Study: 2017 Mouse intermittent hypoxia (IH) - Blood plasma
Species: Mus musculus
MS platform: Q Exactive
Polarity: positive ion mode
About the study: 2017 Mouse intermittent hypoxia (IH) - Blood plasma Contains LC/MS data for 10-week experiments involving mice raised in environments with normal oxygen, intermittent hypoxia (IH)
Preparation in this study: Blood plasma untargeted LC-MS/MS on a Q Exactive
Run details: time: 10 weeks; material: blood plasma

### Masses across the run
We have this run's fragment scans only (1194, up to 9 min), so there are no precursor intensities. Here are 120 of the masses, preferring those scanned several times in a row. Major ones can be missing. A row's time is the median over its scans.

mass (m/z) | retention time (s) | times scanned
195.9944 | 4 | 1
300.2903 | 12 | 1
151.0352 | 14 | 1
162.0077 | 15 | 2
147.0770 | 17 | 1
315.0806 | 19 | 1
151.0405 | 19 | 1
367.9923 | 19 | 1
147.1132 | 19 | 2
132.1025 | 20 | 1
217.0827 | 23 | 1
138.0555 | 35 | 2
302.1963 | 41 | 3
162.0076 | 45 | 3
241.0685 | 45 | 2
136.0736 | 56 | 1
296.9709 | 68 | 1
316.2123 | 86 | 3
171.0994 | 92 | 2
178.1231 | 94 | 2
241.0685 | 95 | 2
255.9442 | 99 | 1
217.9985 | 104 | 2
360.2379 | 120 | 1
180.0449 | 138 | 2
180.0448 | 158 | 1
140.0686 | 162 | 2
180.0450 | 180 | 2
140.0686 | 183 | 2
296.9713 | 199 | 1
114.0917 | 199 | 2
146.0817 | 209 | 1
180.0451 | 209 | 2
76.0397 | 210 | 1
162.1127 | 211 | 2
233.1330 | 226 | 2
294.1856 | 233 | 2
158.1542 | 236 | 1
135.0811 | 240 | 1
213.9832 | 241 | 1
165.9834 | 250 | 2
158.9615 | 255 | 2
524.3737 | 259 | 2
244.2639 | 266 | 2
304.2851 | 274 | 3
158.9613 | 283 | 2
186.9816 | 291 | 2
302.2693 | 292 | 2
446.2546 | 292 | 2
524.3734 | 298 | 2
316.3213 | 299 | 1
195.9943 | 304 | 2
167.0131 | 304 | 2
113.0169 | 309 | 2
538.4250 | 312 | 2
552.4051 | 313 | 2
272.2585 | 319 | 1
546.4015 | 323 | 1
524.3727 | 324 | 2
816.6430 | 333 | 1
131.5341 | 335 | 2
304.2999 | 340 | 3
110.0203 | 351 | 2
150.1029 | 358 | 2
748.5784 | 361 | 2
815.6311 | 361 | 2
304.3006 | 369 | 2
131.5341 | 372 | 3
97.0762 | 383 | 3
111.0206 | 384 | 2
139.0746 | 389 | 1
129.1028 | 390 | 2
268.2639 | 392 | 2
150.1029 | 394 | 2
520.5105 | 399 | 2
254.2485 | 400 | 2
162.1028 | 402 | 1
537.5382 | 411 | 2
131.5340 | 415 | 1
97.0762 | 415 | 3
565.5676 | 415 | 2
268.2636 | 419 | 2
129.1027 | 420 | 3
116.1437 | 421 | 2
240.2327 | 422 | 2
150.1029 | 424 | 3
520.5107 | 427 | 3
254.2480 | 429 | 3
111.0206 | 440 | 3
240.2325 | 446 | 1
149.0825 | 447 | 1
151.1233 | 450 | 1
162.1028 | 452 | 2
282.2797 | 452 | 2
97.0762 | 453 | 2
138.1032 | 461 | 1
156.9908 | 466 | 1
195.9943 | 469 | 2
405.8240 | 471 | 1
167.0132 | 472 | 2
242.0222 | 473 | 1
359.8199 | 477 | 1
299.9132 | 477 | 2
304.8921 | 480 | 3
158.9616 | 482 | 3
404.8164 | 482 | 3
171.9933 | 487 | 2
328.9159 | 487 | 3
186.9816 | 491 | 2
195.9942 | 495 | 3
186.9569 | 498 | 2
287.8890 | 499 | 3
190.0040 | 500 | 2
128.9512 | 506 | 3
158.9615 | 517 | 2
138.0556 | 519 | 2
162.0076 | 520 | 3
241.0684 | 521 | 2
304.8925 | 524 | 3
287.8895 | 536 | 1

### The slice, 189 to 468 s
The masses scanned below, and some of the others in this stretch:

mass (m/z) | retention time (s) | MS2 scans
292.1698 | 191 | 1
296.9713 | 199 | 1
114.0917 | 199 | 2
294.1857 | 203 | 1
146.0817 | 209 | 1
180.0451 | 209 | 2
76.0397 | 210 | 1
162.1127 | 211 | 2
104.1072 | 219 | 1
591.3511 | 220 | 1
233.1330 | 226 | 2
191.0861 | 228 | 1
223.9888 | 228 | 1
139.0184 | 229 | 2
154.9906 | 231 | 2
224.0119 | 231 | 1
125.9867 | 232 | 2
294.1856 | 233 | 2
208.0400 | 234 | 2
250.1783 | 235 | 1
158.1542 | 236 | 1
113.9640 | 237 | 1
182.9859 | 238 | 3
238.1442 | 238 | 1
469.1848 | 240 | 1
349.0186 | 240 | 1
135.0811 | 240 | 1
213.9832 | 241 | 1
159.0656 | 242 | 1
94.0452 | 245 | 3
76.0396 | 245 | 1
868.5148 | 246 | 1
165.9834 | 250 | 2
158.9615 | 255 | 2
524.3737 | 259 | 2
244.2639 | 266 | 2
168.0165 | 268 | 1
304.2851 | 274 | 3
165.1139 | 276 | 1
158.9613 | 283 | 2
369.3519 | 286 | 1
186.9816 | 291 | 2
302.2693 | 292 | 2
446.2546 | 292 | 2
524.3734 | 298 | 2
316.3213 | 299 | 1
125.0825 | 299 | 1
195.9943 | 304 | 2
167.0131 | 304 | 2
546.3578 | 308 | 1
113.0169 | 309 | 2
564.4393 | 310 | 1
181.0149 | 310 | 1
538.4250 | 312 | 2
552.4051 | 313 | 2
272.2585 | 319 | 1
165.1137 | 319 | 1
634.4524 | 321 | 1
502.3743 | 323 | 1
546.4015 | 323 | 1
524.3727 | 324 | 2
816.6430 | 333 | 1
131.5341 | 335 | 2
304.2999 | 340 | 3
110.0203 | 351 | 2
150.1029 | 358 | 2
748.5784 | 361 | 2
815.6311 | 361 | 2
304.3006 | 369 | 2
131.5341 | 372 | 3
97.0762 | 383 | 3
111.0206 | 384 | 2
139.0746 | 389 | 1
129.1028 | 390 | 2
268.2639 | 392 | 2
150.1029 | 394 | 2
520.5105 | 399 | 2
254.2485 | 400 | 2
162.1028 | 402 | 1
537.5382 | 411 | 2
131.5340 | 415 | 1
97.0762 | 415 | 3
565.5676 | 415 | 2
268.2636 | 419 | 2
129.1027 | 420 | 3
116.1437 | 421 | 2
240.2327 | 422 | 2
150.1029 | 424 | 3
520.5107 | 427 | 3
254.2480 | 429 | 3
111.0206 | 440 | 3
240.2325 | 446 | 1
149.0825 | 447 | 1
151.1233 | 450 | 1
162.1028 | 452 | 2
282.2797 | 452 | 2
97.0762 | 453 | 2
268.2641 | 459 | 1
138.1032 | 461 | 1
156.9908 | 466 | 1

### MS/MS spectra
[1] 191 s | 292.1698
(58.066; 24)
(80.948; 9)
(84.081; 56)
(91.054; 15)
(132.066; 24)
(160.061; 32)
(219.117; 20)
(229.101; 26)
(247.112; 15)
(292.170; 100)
Ion C20H22NO+, likely [M+H]+ of C20H21NO; structure open. Estimated probability 0.88. Likely class: Dibenzocycloheptenes.
Structure candidates for C20H21NO [M+H]+, most likely first:
  CN(C)CCC=C1c2ccccc2C2OC2c2ccccc21 (0.22)
  CN(C)CCC=C1c2ccccc2CC(=O)c2ccccc21 (in silico) (0.06)
  CN(C)CC1CC2=C(O1)c1ccccc1Cc1ccccc12 (0.03)
  other (0.69)

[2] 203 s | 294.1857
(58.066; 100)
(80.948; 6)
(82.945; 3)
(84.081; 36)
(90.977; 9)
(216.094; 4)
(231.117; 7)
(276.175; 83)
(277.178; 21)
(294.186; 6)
Tentatively E-10-Hydroxyamitriptyline, CN(C)CCC=C1c2ccccc2CC(O)c2ccccc21 (C20H23NO, [M+H]+). Estimated probability 0.70. Likely class: Dibenzocycloheptenes.
Structure candidates for C20H23NO [M+H]+, most likely first:
  E-10-Hydroxyamitriptyline, CN(C)CCC=C1c2ccccc2CC(O)c2ccccc21 (0.70)
  CN(C)CCCC1(O)c2ccccc2C=Cc2ccccc21 (0.07)
  other (0.23)

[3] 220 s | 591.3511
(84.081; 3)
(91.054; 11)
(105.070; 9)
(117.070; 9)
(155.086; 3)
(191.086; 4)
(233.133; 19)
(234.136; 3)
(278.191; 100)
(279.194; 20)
Fragments with one fitting formula: 117.070 C9H9+, 105.070 C8H9+, 91.054 C7H7+.

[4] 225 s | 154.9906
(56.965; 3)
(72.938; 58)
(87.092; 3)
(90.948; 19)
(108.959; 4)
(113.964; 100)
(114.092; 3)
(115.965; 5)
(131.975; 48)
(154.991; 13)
Reads as inorganic or metal-containing ion. Estimated probability 0.80.

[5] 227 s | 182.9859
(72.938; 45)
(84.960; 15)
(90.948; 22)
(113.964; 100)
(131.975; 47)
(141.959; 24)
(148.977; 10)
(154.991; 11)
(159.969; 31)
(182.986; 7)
Reads as inorganic or metal-containing ion. Estimated probability 0.80.

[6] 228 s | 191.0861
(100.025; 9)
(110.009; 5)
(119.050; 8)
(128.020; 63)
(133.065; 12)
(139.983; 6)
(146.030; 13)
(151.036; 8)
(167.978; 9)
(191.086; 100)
Best ion formula, uncertain: C15H11+. Possibly formed in the source.

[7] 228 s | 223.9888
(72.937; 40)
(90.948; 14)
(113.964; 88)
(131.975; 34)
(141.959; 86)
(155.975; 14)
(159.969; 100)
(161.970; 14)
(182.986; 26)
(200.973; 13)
Reads as inorganic or metal-containing ion. Estimated probability 0.80.

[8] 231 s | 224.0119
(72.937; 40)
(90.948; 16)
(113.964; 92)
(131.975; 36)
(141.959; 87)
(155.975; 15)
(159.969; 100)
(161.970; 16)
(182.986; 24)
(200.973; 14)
Reads as inorganic or metal-containing ion. Estimated probability 0.80.

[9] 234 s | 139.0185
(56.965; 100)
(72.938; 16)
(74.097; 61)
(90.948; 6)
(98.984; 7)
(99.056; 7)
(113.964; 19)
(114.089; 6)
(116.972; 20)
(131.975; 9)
Not annotated.

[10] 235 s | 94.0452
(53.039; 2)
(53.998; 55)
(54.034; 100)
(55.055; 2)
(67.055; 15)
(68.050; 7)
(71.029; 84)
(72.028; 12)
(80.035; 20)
Unknown.

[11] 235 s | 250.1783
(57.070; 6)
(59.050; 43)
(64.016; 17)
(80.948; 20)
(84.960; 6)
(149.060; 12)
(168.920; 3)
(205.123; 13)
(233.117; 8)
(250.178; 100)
Tentatively 13-aminotridec-8-enoic acid, NCCCCC=CCCCCCCC(=O)O or a related isomer (C13H25NO2, [M+Na]+). Estimated probability 0.62. Likely class: Fatty Acyls. This ion alone may not settle the call.

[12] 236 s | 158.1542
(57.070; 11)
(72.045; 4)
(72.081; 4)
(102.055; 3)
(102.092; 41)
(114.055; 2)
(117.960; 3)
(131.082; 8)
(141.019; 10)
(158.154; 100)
Ion C9H20NO+, likely [M+H]+ of C9H19NO; structure open. This scan alone may not settle the call. Estimated probability 0.74.

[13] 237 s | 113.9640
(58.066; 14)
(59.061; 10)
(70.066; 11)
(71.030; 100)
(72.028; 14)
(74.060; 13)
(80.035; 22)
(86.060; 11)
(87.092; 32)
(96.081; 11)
Unassigned.

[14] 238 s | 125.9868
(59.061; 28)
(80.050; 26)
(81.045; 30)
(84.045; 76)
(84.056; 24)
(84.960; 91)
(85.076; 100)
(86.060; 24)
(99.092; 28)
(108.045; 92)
Not annotated.

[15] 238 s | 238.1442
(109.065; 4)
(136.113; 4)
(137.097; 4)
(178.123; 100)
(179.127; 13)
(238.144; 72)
Ion C13H20NO3+, likely [M+H]+ of C13H19NO3; structure open. Estimated probability 0.77.

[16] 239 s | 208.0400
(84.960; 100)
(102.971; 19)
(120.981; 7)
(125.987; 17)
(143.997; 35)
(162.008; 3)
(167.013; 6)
Probably not a sample metabolite as such: calcium adduct ion, CaC7H10N3O2+. Estimated probability 0.80.

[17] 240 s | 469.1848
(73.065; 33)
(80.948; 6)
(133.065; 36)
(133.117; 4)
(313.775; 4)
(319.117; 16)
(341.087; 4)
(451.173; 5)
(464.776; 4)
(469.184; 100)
Formula candidates: C24H30NaO8+ 0.62; C21H29N2O10+ 0.14. The first would be C24H30O8 as [M+Na]+. Mass differences fit H2O to 451.173.

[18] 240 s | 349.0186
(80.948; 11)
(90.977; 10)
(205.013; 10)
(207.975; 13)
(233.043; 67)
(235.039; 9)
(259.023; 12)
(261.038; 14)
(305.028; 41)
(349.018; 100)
Mass differences fit CO2 to 305.028.

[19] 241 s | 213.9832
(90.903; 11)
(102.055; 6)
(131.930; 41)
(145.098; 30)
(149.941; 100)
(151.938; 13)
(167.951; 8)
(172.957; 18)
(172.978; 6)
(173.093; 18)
Reads as inorganic or metal-containing ion. Estimated probability 0.80.

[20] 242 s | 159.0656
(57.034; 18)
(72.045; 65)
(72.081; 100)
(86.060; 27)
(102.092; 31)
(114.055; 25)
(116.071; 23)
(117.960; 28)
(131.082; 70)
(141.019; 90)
Best ion formula, uncertain: C7H11O4+. This spectrum alone may not be enough to confirm it. Some main peaks are unassigned, so the spectrum may be mixed.

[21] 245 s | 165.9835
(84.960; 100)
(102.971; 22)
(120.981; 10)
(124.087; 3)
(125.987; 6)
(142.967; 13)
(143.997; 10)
Reads as inorganic or metal-containing ion. Estimated probability 0.80.

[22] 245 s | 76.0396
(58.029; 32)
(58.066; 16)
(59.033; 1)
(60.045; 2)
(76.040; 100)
[M+H]+ of C2H5NO2, probably Glycine, NCC(=O)O. Estimated probability 0.84. Likely class: Carboxylic acids and derivatives. This scan alone may not settle the call.
Structure candidates for C2H5NO2 [M+H]+, most likely first:
  Glycine, NCC(=O)O (0.84)
  other (0.16)

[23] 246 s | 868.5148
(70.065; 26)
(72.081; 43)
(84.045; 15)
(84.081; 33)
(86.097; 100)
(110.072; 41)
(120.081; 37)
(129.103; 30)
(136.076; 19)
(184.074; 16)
Fragments with one fitting formula: 120.081 C8H10N+, 86.097 C5H12N+, 84.081 C5H10N+, 72.081 C4H10N+, 70.065 C4H8N+. Commonly read as 120.081 (phenylalanine immonium), 84.081 (lysine or pipecolate immonium), 70.065 (proline immonium), though other structures fit.

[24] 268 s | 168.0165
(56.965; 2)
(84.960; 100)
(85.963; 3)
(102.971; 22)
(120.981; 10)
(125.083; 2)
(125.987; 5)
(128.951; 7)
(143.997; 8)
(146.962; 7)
Reads as inorganic or metal-containing ion. Estimated probability 0.80.

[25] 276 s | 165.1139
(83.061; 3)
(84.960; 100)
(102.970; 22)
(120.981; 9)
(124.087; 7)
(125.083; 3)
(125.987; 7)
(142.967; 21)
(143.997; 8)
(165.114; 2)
Best ion formula, uncertain: C8H13N4+. Some main peaks are unassigned, so the spectrum may be mixed.

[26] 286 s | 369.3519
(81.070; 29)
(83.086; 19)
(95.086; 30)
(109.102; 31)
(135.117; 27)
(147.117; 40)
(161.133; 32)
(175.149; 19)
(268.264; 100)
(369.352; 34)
Best ion formula, uncertain: C27H45+. Estimated probability 0.54.

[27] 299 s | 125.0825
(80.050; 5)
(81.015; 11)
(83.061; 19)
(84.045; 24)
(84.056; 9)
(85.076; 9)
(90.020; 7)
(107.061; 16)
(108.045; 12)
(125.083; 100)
Best ion formula, uncertain: C5H9N4+.

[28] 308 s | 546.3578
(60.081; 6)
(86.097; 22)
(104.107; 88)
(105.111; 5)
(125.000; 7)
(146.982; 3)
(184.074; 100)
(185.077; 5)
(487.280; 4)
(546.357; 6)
Best ion formula, uncertain: C26H54NNaO7P+. Estimated probability 0.89. Likely class: Glycerophospholipids. This ion alone may not settle the call.

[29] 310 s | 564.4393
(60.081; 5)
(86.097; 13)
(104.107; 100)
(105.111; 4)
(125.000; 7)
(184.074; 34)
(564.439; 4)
Ion C30H63NO6P+, likely [M+H]+ of C30H62NO6P; structure open. Estimated probability 0.94. Likely class: Glycerophospholipids.

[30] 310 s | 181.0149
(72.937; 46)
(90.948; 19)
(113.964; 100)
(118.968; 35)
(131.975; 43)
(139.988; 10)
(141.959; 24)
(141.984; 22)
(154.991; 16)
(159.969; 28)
Reads as inorganic or metal-containing ion. Estimated probability 0.80.

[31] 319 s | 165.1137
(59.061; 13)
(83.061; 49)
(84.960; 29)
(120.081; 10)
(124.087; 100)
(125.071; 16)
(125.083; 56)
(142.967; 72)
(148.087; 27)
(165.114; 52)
Best ion formula, uncertain: C8H13N4+. Estimated probability 0.86.

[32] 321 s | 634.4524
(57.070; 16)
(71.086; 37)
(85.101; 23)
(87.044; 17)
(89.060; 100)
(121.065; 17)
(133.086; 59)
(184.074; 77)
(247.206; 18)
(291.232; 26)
Fragments with one fitting formula: 89.060 C4H9O2+, 87.044 C4H7O2+, 85.101 C6H13+, 71.086 C5H11+, 57.070 C4H9+. Commonly read as 89.060 (polyethylene glycol unit), though other structures fit.

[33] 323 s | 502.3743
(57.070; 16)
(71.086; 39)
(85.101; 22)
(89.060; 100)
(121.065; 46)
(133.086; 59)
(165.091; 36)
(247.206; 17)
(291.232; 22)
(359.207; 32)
Ion C27H52NO7+, likely [M+NH4]+ of C27H48O7; structure open. Estimated probability 0.98. Likely class: Benzene and substituted derivatives.
Structure candidates for C27H48O7 [M+NH4]+, most likely first:
  CCCCCCC(C)(C)c1ccc(OCCOCCOCCOCCOCCOCCO)cc1 (0.21)
  CCCCCCCCCc1ccc(OCCOCCOCCOCCOCCOCCO)cc1 (0.14)
  other (0.65)

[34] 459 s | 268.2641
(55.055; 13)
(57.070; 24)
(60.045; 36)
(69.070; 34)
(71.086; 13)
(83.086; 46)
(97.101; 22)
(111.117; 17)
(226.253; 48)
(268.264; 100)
Best ion formula, uncertain: C17H34NO+. Estimated probability 0.88.

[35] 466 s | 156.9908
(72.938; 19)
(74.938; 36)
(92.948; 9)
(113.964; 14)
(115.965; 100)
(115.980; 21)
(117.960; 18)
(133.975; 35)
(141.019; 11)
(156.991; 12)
Reads as inorganic or metal-containing ion. Estimated probability 0.80.

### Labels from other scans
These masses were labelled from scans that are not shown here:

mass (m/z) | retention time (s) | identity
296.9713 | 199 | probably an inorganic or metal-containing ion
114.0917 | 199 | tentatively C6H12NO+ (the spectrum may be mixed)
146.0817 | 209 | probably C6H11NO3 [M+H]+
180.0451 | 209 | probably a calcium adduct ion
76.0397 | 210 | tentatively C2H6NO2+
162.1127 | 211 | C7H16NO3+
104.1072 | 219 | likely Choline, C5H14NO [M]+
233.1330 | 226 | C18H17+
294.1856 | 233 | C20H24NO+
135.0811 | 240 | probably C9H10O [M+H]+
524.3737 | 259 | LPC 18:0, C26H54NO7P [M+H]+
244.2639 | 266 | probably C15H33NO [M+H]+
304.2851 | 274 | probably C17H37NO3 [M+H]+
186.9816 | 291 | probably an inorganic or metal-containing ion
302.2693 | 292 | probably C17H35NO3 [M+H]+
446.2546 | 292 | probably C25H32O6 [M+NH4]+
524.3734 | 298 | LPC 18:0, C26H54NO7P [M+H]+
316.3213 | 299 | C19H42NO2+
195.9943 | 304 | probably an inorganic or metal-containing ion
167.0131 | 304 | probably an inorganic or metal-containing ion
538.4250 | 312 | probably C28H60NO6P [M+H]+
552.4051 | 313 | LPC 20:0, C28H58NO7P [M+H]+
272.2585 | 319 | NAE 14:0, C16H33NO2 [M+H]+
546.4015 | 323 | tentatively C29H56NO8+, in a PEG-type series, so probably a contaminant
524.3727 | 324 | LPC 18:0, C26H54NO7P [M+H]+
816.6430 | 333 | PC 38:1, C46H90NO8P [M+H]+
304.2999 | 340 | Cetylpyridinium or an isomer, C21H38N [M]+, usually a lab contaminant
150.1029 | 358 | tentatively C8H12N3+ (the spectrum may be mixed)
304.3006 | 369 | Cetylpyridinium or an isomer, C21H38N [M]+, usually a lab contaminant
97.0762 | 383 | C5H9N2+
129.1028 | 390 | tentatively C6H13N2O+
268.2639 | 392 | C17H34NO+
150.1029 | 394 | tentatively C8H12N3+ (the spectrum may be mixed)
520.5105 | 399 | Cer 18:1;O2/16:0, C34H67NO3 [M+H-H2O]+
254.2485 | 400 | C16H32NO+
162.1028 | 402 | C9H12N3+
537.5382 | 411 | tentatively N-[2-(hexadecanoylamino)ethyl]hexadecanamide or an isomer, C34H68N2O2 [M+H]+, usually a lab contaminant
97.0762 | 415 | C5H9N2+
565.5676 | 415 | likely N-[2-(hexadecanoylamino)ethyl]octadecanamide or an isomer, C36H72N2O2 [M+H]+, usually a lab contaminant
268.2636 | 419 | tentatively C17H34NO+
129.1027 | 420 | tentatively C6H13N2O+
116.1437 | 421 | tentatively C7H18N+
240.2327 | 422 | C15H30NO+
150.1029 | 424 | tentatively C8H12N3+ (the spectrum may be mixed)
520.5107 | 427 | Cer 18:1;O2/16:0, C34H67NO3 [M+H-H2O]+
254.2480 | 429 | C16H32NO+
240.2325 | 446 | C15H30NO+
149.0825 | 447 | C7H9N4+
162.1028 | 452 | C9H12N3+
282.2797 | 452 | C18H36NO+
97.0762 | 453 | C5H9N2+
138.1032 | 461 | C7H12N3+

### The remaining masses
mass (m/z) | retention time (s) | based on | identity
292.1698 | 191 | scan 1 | probably C20H21NO [M+H]+
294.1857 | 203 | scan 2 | tentatively E-10-Hydroxyamitriptyline, C20H23NO [M+H]+
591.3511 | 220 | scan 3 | unknown
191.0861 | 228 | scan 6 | tentatively C15H11+
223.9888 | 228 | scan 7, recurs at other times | probably an inorganic or metal-containing ion (perhaps background, or a peak's tail)
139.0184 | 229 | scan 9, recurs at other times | unknown (perhaps background, or a peak's tail)
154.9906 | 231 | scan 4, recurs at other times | probably an inorganic or metal-containing ion (perhaps background, or a peak's tail)
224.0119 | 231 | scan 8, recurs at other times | probably an inorganic or metal-containing ion (perhaps background, or a peak's tail)
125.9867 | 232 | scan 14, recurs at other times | unknown (perhaps background, or a peak's tail)
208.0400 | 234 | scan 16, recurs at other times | probably a calcium adduct ion (perhaps background, or a peak's tail)
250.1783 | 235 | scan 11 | tentatively 13-aminotridec-8-enoic acid or an isomer, C13H25NO2 [M+Na]+
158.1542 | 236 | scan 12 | probably C9H19NO [M+H]+
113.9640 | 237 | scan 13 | unknown
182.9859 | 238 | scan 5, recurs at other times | probably an inorganic or metal-containing ion (perhaps background, or a peak's tail)
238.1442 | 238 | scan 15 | probably C13H19NO3 [M+H]+
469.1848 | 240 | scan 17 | unknown
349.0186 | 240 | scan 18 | unknown
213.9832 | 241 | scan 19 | probably an inorganic or metal-containing ion
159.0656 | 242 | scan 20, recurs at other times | tentatively C7H11O4+ (the spectrum may be mixed) (perhaps background, or a peak's tail)
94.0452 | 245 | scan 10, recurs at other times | unknown (perhaps background, or a peak's tail)
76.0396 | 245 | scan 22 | likely Glycine, C2H5NO2 [M+H]+
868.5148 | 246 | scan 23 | unknown
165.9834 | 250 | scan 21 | probably an inorganic or metal-containing ion
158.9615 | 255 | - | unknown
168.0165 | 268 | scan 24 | probably an inorganic or metal-containing ion
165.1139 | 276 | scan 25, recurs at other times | tentatively C8H13N4+ (the spectrum may be mixed) (perhaps background, or a peak's tail)
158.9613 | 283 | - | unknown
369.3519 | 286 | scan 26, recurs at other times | tentatively C27H45+ (perhaps background, or a peak's tail)
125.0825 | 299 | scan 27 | tentatively C5H9N4+
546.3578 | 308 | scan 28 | tentatively C26H54NNaO7P+
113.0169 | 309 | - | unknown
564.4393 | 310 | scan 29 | probably C30H62NO6P [M+H]+
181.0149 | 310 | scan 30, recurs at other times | probably an inorganic or metal-containing ion (perhaps background, or a peak's tail)
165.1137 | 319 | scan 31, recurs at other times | tentatively C8H13N4+ (perhaps background, or a peak's tail)
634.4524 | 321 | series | likely an ethoxylated polymer, in a series with steps of C2H4O
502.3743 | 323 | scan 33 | probably C27H48O7 [M+NH4]+, in a PEG-type series, so probably a contaminant
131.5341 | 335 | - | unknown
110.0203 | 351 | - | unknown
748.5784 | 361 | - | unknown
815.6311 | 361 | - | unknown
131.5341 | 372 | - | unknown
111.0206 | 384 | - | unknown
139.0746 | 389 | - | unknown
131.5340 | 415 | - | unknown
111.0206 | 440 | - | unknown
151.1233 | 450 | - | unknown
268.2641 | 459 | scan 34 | tentatively C17H34NO+
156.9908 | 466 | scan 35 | probably an inorganic or metal-containing ion